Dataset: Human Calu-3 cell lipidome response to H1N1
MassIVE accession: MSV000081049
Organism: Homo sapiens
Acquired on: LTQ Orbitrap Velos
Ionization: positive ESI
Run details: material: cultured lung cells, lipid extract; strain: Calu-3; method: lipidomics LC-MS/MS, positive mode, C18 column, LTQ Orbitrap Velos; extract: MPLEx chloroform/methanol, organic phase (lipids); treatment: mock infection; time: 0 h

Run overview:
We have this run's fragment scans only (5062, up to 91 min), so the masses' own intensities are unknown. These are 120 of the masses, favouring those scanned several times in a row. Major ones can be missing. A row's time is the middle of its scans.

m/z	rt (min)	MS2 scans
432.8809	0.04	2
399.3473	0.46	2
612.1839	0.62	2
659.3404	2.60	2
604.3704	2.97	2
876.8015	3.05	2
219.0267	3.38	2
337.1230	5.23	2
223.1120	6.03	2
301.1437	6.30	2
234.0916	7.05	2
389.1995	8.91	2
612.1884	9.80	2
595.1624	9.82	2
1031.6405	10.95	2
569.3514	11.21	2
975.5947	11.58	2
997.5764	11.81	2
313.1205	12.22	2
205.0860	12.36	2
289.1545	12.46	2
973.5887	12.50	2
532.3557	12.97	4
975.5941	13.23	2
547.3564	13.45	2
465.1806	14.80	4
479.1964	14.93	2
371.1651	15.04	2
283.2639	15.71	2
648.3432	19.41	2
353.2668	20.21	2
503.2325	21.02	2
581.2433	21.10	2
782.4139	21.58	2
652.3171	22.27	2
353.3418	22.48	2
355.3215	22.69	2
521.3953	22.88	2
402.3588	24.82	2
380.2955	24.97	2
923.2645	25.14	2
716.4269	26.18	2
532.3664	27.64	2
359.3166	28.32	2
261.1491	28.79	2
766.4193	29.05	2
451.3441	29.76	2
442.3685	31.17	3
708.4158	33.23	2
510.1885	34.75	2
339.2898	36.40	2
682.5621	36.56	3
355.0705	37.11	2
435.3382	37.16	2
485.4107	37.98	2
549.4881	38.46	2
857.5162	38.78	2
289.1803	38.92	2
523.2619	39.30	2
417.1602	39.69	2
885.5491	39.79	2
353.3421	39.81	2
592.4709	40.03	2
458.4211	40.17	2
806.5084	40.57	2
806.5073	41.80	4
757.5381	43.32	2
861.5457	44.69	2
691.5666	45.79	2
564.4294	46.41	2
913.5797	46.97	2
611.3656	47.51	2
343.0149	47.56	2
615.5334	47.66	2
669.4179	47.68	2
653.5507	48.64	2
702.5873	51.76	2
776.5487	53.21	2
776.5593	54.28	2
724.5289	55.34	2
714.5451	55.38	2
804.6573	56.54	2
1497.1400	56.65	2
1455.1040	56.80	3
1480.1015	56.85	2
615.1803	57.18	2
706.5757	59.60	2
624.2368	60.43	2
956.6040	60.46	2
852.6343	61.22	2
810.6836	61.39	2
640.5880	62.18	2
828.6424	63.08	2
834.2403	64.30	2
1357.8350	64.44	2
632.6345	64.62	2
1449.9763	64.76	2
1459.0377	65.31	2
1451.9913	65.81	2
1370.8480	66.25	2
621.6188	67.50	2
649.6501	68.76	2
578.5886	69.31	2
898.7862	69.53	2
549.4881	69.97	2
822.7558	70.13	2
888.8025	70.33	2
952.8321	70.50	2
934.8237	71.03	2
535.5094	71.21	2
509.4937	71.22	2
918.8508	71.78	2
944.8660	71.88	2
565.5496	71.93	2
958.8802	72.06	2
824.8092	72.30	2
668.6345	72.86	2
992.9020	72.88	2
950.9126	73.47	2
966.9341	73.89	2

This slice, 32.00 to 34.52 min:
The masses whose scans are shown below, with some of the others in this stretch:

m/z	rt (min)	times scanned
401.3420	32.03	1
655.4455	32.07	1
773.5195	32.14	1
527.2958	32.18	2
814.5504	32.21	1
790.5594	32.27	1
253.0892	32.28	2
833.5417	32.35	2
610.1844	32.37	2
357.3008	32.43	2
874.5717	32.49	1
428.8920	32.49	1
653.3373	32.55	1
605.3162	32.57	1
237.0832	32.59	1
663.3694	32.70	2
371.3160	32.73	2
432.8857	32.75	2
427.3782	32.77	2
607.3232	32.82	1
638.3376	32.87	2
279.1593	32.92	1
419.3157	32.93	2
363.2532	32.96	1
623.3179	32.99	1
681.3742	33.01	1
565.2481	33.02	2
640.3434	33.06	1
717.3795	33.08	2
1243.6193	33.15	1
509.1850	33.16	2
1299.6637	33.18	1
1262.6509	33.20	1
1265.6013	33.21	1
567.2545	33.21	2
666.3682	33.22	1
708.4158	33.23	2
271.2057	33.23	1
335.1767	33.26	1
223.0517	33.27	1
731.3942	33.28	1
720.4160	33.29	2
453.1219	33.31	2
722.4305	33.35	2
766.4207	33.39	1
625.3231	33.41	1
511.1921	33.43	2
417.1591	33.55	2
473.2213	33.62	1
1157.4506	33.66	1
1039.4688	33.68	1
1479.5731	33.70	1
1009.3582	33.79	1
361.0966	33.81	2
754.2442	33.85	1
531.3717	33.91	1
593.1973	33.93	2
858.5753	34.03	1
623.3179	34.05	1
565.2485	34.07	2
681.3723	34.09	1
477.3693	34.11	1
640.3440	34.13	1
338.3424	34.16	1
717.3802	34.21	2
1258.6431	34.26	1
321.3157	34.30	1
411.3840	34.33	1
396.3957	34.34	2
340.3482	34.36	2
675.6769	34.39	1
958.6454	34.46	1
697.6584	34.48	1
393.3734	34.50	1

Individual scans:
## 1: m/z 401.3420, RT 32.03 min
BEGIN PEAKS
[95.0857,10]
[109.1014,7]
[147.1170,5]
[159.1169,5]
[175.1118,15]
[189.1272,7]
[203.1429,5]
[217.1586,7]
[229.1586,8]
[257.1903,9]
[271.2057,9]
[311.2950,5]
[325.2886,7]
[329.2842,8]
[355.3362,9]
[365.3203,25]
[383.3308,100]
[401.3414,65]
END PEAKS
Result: Ion formula C27H45O2+; adduct and structure open. Confidence 1.00.
Assigned peaks: m/z 95.0857 C7H11+; m/z 109.1014 C8H13+; m/z 147.1170 C11H15+; m/z 159.1169 C12H15+; m/z 175.1118 C12H15O+; m/z 189.1272 C13H17O+; m/z 203.1429 C14H19O+; m/z 217.1586 C15H21O+; m/z 229.1586 C16H21O+; m/z 257.1903 C18H25O+; m/z 271.2057 C19H27O+; m/z 311.2950 C20H39O2+; m/z 325.2886 C24H37+; m/z 329.2842 C23H37O+; m/z 355.3362 C26H43+; m/z 365.3203 C27H41+; m/z 383.3308 C27H43O+; m/z 401.3414 precursor

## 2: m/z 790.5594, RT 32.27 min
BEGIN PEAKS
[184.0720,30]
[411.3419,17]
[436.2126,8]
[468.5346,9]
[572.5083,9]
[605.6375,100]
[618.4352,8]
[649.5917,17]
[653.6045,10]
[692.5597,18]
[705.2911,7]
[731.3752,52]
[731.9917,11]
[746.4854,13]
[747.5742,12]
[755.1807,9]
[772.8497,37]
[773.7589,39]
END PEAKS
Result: Best ion formula, uncertain: C42H81NO10P+.

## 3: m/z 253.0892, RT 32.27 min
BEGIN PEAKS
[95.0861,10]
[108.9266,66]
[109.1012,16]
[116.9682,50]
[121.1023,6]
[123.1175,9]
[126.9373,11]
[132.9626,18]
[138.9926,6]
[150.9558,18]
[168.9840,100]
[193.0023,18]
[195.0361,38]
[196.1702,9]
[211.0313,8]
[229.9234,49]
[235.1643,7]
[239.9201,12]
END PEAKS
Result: Low-mass fragments fit 123.1175 C9H15+, 109.1012 C8H13+, 95.0861 C7H11+. No formula scored well. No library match.

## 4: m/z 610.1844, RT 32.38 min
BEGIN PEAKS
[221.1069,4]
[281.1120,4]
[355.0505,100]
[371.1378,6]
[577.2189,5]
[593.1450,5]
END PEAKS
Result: Likely siloxane background ion. This scan alone may not settle the call. Confidence 0.93.

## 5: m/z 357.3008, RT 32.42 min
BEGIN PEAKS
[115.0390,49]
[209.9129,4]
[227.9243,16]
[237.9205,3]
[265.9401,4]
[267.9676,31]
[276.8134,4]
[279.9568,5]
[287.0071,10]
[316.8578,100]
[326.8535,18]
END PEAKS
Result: Best ion formula, uncertain: C21H41O4+. Some main peaks are unassigned, so the spectrum may be mixed.

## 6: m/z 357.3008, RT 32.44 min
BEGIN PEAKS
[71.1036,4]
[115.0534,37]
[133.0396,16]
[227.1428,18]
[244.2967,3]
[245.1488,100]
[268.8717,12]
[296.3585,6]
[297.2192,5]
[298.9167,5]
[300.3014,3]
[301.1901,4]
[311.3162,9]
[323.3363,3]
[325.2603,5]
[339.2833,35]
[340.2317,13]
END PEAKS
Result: Best ion formula, uncertain: C21H41O4+. This scan alone may not settle the call. Some main peaks are unassigned, so the spectrum may be mixed.

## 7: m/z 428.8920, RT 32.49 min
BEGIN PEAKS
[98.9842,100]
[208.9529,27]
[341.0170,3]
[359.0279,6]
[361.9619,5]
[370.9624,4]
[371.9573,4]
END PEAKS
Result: [M+H]+ of C9H15Cl6O4P; probably Tris(1,3-dichloro-2-propyl) phosphate, O=P(OC(CCl)CCl)(OC(CCl)CCl)OC(CCl)CCl or a near isomer. Confidence 0.76.
Assigned peaks: m/z 208.9529 C3H8Cl2O4P+
Candidates for C9H15Cl6O4P [M+H]+, with the chance of each: Tris(1,3-dichloro-2-propyl) phosphate, O=P(OC(CCl)CCl)(OC(CCl)CCl)OC(CCl)CCl 0.40; not listed 0.60

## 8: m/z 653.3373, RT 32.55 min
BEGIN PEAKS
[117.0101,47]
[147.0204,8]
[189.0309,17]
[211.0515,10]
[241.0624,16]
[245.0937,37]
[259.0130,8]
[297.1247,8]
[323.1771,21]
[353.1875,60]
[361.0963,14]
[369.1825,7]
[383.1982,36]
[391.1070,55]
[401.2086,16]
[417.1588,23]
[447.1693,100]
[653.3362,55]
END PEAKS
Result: Best ion formula, uncertain: C34H55O8P2+. Confidence 0.57.
Assigned peaks: m/z 147.0204 C5H8O3P+; m/z 189.0309 C7H10O4P+; m/z 211.0515 C10H12O3P+; m/z 241.0624 C11H14O4P+; m/z 245.0937 C11H18O4P+; m/z 259.0130 C6H13O7P2+; m/z 297.1247 C15H22O4P+; m/z 323.1771 C18H28O3P+; m/z 353.1875 C19H30O4P+; m/z 361.0963 C15H23O6P2+; m/z 369.1825 C19H30O5P+; m/z 383.1982 C20H32O5P+; m/z 391.1070 C16H25O7P2+; m/z 417.1588 C19H31O6P2+; m/z 447.1693 C20H33O7P2+; m/z 653.3362 precursor

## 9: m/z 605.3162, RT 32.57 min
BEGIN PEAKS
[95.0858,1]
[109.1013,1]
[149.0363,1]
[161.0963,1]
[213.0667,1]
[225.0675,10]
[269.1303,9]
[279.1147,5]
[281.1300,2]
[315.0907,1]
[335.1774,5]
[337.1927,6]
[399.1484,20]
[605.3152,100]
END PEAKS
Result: C33H51O6P2+; most likely C33H50O6P2 as [M+H]+. No structure assigned. Confidence 0.77.
Assigned peaks: m/z 95.0858 C7H11+; m/z 161.0963 C11H13O+; m/z 225.0675 C11H14O3P+; m/z 269.1303 C14H22O3P+; m/z 279.1147 C15H20O3P+; m/z 281.1300 C15H22O3P+; m/z 335.1774 C19H28O3P+; m/z 337.1927 C19H30O3P+; m/z 399.1484 C19H29O5P2+; m/z 605.3152 precursor

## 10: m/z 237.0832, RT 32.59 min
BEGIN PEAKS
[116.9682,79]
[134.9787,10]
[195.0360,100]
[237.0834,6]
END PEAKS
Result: Likely inorganic or metal-containing ion. Confidence 0.93.

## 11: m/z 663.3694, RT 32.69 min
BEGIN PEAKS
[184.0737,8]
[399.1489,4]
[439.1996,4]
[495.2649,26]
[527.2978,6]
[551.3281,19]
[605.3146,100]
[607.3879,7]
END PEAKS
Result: Best ion formula, uncertain: C32H51N6O9+. The call may need more than this one scan.

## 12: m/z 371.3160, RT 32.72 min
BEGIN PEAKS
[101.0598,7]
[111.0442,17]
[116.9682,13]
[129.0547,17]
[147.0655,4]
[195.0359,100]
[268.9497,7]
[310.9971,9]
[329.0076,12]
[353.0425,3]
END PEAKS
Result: Ion formula C22H43O4+; adduct and structure open. Some main peaks are unassigned, so the spectrum may be mixed.

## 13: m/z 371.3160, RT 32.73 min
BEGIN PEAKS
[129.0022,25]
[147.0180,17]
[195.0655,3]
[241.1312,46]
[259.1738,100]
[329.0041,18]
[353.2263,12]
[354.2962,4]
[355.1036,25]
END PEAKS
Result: Ion formula C22H43O4+; adduct and structure open. This scan alone may not settle the call. Some main peaks are unassigned, so the spectrum may be mixed.

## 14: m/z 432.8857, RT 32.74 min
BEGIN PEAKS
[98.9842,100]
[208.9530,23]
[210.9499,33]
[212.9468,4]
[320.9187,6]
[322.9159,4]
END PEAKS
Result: Likely inorganic or metal-containing ion. Confidence 0.80.

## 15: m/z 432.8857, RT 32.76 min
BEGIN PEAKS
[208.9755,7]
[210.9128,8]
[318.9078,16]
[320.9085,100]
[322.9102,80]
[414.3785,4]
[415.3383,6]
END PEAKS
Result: Likely inorganic or metal-containing ion. Confidence 0.80.

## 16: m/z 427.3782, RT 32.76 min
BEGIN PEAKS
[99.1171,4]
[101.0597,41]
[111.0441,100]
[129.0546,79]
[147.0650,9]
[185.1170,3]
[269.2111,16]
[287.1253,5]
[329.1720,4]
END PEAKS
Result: C26H51O4+; most likely C26H50O4 as [M+H]+. No structure assigned. Confidence 0.99.
Assigned peaks: m/z 101.0597 C5H9O2+; m/z 111.0441 C6H7O2+; m/z 129.0546 C6H9O3+; m/z 147.0650 C6H11O4+; m/z 269.2111 C16H29O3+
Candidates for C26H50O4 [M+H]+, with the chance of each: bis(8-methylnonyl) hexanedioate, CC(C)CCCCCCCOC(=O)CCCCC(=O)OCCCCCCCC(C)C 0.21; didecyl hexanedioate, CCCCCCCCCCOC(=O)CCCCC(=O)OCCCCCCCCCC 0.08; bis(5-methyl-2-propan-2-ylhexyl) hexanedioate, CC(C)CCC(COC(=O)CCCCC(=O)OCC(CCC(C)C)C(C)C)C(C)C 0.03; not listed 0.68

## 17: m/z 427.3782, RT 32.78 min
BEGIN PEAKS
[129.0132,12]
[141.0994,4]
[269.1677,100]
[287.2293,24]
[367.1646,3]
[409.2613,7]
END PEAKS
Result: Ion formula C26H51O4+; adduct and structure open. This scan alone may not settle the call. Some main peaks are unassigned, so the spectrum may be mixed.

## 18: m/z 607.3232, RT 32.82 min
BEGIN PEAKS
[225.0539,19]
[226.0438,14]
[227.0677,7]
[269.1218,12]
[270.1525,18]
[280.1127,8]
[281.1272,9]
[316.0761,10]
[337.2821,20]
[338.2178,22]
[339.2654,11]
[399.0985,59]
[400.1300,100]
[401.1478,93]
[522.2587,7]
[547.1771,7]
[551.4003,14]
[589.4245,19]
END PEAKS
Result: Best ion formula, uncertain: C33H51O6P2+. What was isolated is the M+2 isotope of that ion.

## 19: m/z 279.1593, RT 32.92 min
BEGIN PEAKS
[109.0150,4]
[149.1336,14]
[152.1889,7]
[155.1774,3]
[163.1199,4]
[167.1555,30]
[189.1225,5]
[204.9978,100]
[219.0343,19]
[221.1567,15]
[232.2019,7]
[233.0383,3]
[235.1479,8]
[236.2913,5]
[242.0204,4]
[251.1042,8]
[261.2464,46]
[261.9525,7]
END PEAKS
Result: Ion formula C16H23O4+; adduct and structure open. This scan alone may not settle the call. Some main peaks are unassigned, so the spectrum may be mixed.

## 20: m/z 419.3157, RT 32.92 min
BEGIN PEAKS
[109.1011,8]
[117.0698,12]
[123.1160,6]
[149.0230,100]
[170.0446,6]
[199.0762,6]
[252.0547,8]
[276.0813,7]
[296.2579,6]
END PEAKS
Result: C26H43O4+; most likely C26H42O4 as [M+H]+. No structure assigned. Confidence 0.74. Likely class: Benzene and substituted derivatives.
Assigned peaks: m/z 109.1011 C8H13+; m/z 117.0698 C9H9+; m/z 123.1160 C9H15+; m/z 149.0230 C8H5O3+; m/z 199.0762 C13H11O2+
Candidates for C26H42O4 [M+H]+, with the chance of each: Diisononyl phthalate, CC(C)CCCCCCOC(=O)c1ccccc1C(=O)OCCCCCCC(C)C 0.21; Octyl decyl phthalate, CCCCCCCCCCOC(=O)c1ccccc1C(=O)OCCCCCCCC 0.06; 2-O-(5-methylhexyl) 1-O-undecyl benzene-1,2-dicarboxylate, CCCCCCCCCCCOC(=O)c1ccccc1C(=O)OCCCCC(C)C 0.04; 1-O-dodecyl 2-O-(4-methylpentyl) benzene-1,2-dicarboxylate, CCCCCCCCCCCCOC(=O)c1ccccc1C(=O)OCCCC(C)C 0.04; Dinonyl phthalate, CCCCCCCCCOC(=O)c1ccccc1C(=O)OCCCCCCCCC 0.04; not listed 0.61

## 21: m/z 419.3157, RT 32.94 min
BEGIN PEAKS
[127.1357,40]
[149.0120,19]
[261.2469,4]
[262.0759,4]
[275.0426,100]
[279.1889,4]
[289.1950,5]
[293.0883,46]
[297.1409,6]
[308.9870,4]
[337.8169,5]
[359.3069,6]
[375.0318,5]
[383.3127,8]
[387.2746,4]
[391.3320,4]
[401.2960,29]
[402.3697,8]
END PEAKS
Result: Ion formula C26H43O4+; adduct and structure open. This scan alone may not settle the call. Some main peaks are unassigned, so the spectrum may be mixed.

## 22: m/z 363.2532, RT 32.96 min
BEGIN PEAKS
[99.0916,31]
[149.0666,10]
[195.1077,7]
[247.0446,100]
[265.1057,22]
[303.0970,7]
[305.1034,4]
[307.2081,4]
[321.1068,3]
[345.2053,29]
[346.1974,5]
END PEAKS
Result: Ion formula C22H35O4+; adduct and structure open. This scan alone may not settle the call. Some main peaks are unassigned, so the spectrum may be mixed.

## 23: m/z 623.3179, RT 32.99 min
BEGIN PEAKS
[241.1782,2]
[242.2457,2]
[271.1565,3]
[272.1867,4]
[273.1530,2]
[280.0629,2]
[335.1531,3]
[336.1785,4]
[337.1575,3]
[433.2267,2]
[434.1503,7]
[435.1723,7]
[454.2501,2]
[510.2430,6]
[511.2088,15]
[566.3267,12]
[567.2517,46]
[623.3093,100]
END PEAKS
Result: Best ion formula, uncertain: C33H51O7P2+. What was isolated is the M+2 isotope of that ion.

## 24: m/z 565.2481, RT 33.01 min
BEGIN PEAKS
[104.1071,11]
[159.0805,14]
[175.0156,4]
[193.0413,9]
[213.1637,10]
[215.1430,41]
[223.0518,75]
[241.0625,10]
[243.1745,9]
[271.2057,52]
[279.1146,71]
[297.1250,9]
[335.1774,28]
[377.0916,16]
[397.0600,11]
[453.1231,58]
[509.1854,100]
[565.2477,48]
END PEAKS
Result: Best ion formula, uncertain: C29H43O7P2+. Confidence 0.58.
Assigned peaks: m/z 159.0805 C11H11O+; m/z 175.0156 C6H8O4P+; m/z 213.1637 C16H21+; m/z 215.1430 C15H19O+; m/z 223.0518 C11H12O3P+; m/z 241.0625 C11H14O4P+; m/z 243.1745 C17H23O+; m/z 271.2057 C19H27O+; m/z 279.1146 C15H20O3P+; m/z 297.1250 C15H22O4P+; m/z 335.1774 C19H28O3P+; m/z 377.0916 C15H23O7P2+; m/z 397.0600 C17H19O7P2+; m/z 453.1231 C21H27O7P2+; m/z 509.1854 C25H35O7P2+; m/z 565.2477 precursor

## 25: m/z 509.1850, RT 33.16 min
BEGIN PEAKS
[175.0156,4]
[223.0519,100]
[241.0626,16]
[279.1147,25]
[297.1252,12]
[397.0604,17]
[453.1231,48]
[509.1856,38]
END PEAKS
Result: Likely metal adduct ion. Confidence 0.66.

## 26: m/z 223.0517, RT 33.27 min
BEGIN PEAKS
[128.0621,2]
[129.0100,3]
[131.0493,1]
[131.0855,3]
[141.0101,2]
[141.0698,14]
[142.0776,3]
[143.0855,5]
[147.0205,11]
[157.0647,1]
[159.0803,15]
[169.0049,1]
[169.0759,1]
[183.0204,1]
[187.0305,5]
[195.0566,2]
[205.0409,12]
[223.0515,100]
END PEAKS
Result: Precursor ion composition C12H12ClO2+; no structure assigned.
Assigned peaks: m/z 128.0621 C10H8+•; m/z 129.0100 C6H6ClO+; m/z 131.0493 C9H7O+; m/z 131.0855 C10H11+; m/z 141.0101 C7H6ClO+; m/z 141.0698 C11H9+; m/z 142.0776 C11H10+•; m/z 143.0855 C11H11+; m/z 147.0205 C6H8ClO2+; m/z 157.0647 C11H9O+; m/z 159.0803 C11H11O+; m/z 169.0049 C8H6ClO2+; m/z 183.0204 C9H8ClO2+; m/z 187.0305 C12H8Cl+; m/z 195.0566 C11H12ClO+; m/z 205.0409 C12H10ClO+; m/z 223.0515 precursor

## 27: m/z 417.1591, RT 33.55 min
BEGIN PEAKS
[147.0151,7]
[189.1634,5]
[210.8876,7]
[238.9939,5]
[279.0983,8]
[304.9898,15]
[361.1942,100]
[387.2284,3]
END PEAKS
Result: Best ion formula, uncertain: C19H31O6P2+. This scan alone may not settle the call. Some main peaks are unassigned, so the spectrum may be mixed.

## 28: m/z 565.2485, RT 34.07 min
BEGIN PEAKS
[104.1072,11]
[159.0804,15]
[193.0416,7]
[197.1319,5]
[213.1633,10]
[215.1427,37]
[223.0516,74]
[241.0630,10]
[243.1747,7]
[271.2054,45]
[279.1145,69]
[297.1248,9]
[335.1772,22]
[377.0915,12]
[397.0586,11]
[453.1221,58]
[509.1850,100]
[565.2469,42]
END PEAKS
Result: Best ion formula, uncertain: C29H43O7P2+. Confidence 0.58.
Assigned peaks: m/z 159.0804 C11H11O+; m/z 197.1319 C15H17+; m/z 213.1633 C16H21+; m/z 215.1427 C15H19O+; m/z 223.0516 C11H12O3P+; m/z 241.0630 C11H14O4P+; m/z 243.1747 C17H23O+; m/z 271.2054 C19H27O+; m/z 279.1145 C15H20O3P+; m/z 297.1248 C15H22O4P+; m/z 335.1772 C19H28O3P+; m/z 377.0915 C15H23O7P2+; m/z 397.0586 C17H19O7P2+; m/z 453.1221 C21H27O7P2+; m/z 509.1850 C25H35O7P2+; m/z 565.2469 precursor

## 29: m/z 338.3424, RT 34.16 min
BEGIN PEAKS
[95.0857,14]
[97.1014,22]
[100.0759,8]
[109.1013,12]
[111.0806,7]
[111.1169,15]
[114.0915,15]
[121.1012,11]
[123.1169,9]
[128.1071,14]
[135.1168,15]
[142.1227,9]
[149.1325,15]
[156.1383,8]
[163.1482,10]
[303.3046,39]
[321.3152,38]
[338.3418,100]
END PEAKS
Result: C22H44NO+; most likely C22H43NO as [M+H]+. No structure assigned. Confidence 0.97.
Assigned peaks: m/z 95.0857 C7H11+; m/z 97.1014 C7H13+; m/z 100.0759 C5H10NO+; m/z 109.1013 C8H13+; m/z 111.0806 C7H11O+; m/z 111.1169 C8H15+; m/z 114.0915 C6H12NO+; m/z 121.1012 C9H13+; m/z 123.1169 C9H15+; m/z 128.1071 C7H14NO+; m/z 135.1168 C10H15+; m/z 142.1227 C8H16NO+; m/z 149.1325 C11H17+; m/z 156.1383 C9H18NO+; m/z 163.1482 C12H19+; m/z 303.3046 C22H39+; m/z 321.3152 C22H41O+; m/z 338.3418 precursor

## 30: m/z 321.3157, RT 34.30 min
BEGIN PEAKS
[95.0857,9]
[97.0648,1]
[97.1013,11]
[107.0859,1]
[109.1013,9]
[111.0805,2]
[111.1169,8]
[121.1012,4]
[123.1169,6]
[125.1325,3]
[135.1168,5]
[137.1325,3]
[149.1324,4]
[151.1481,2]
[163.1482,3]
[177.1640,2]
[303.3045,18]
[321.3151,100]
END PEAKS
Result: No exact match. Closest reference: Lactobacillic acid, CCCCCCC1CC1CCCCCCCCCC(=O)O ([M+H-H2O]+ 279.2682), shifted by +42.0470 (+C3H6). 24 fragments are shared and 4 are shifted. That gives C22H41O+.
Assigned peaks: m/z 95.0857 C7H11+; m/z 97.0648 C6H9O+; m/z 97.1013 C7H13+; m/z 107.0859 C8H11+; m/z 109.1013 C8H13+; m/z 111.0805 C7H11O+; m/z 111.1169 C8H15+; m/z 121.1012 C9H13+; m/z 123.1169 C9H15+; m/z 125.1325 C9H17+; m/z 135.1168 C10H15+; m/z 137.1325 C10H17+; m/z 149.1324 C11H17+; m/z 151.1481 C11H19+; m/z 163.1482 C12H19+; m/z 177.1640 C13H21+; m/z 303.3045 C22H39+; m/z 321.3151 precursor

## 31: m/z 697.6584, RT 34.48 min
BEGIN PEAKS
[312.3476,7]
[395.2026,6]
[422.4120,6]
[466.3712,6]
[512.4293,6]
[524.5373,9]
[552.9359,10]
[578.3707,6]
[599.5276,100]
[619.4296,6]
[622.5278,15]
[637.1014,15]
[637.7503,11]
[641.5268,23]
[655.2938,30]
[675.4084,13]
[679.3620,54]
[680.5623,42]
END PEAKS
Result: Best ion formula, uncertain: C44H86N2NaO2+. This ion alone may not settle the call. Some main peaks are unassigned, so the spectrum may be mixed.

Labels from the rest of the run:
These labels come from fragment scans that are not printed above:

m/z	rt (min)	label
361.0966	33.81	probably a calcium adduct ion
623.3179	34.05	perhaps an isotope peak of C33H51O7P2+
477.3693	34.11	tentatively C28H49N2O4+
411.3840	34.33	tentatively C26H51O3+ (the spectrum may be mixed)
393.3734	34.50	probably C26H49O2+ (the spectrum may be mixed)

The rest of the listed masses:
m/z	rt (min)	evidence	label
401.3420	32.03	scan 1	C27H45O2+
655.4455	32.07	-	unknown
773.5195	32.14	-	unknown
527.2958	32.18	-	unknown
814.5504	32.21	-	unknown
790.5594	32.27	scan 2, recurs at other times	tentatively C42H81NO10P+ (perhaps background, or a peak's tail)
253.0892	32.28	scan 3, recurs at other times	unknown (perhaps background, or a peak's tail)
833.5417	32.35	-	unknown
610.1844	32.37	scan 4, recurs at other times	probably a siloxane background ion (perhaps background, or a peak's tail)
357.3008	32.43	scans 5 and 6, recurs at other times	tentatively C21H41O4+ (the spectrum may be mixed) (perhaps background, or a peak's tail)
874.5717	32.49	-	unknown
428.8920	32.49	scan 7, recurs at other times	likely Tris(1,3-dichloro-2-propyl) phosphate or an isomer, C9H15Cl6O4P [M+H]+, usually a lab contaminant (perhaps background, or a peak's tail)
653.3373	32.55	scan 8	tentatively C34H55O8P2+
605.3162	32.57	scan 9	probably C33H50O6P2 [M+H]+
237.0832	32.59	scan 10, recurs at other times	probably an inorganic or metal-containing ion (perhaps background, or a peak's tail)
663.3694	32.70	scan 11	tentatively C32H51N6O9+
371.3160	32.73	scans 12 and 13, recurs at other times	probably C22H43O4+ (the spectrum may be mixed) (perhaps background, or a peak's tail)
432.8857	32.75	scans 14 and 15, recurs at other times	probably an inorganic or metal-containing ion (perhaps background, or a peak's tail)
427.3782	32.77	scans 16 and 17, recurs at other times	probably C26H50O4 [M+H]+ (perhaps background, or a peak's tail)
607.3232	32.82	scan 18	perhaps an isotope peak of C33H51O6P2+
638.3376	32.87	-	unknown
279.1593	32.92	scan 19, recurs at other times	probably C16H23O4+ (the spectrum may be mixed) (perhaps background, or a peak's tail)
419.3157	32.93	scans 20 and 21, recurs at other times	probably C26H42O4 [M+H]+ (perhaps background, or a peak's tail)
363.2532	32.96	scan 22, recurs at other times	probably C22H35O4+ (the spectrum may be mixed) (perhaps background, or a peak's tail)
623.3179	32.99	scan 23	perhaps an isotope peak of C33H51O7P2+
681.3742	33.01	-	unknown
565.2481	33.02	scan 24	tentatively C29H43O7P2+
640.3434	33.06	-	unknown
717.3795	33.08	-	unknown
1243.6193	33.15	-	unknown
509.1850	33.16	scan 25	probably a metal adduct ion
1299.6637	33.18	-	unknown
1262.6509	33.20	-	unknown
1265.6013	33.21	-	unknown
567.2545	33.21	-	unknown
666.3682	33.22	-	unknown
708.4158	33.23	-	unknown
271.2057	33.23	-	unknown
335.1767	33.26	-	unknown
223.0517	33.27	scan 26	C12H12ClO2+
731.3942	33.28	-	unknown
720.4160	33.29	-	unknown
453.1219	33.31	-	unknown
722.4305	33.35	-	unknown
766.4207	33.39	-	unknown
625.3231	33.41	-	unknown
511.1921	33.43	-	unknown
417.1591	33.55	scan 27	tentatively C19H31O6P2+ (the spectrum may be mixed)
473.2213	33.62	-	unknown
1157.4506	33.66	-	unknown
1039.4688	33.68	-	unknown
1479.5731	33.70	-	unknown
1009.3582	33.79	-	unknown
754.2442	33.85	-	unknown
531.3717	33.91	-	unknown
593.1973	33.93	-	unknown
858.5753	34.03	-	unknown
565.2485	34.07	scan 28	tentatively C29H43O7P2+
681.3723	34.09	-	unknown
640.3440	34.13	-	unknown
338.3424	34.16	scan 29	probably C22H43NO [M+H]+
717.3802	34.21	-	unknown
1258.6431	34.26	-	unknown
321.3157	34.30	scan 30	C22H41O+
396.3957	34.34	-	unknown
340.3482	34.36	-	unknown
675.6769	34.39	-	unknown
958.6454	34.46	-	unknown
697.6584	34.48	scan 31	tentatively C44H86N2NaO2+ (the spectrum may be mixed)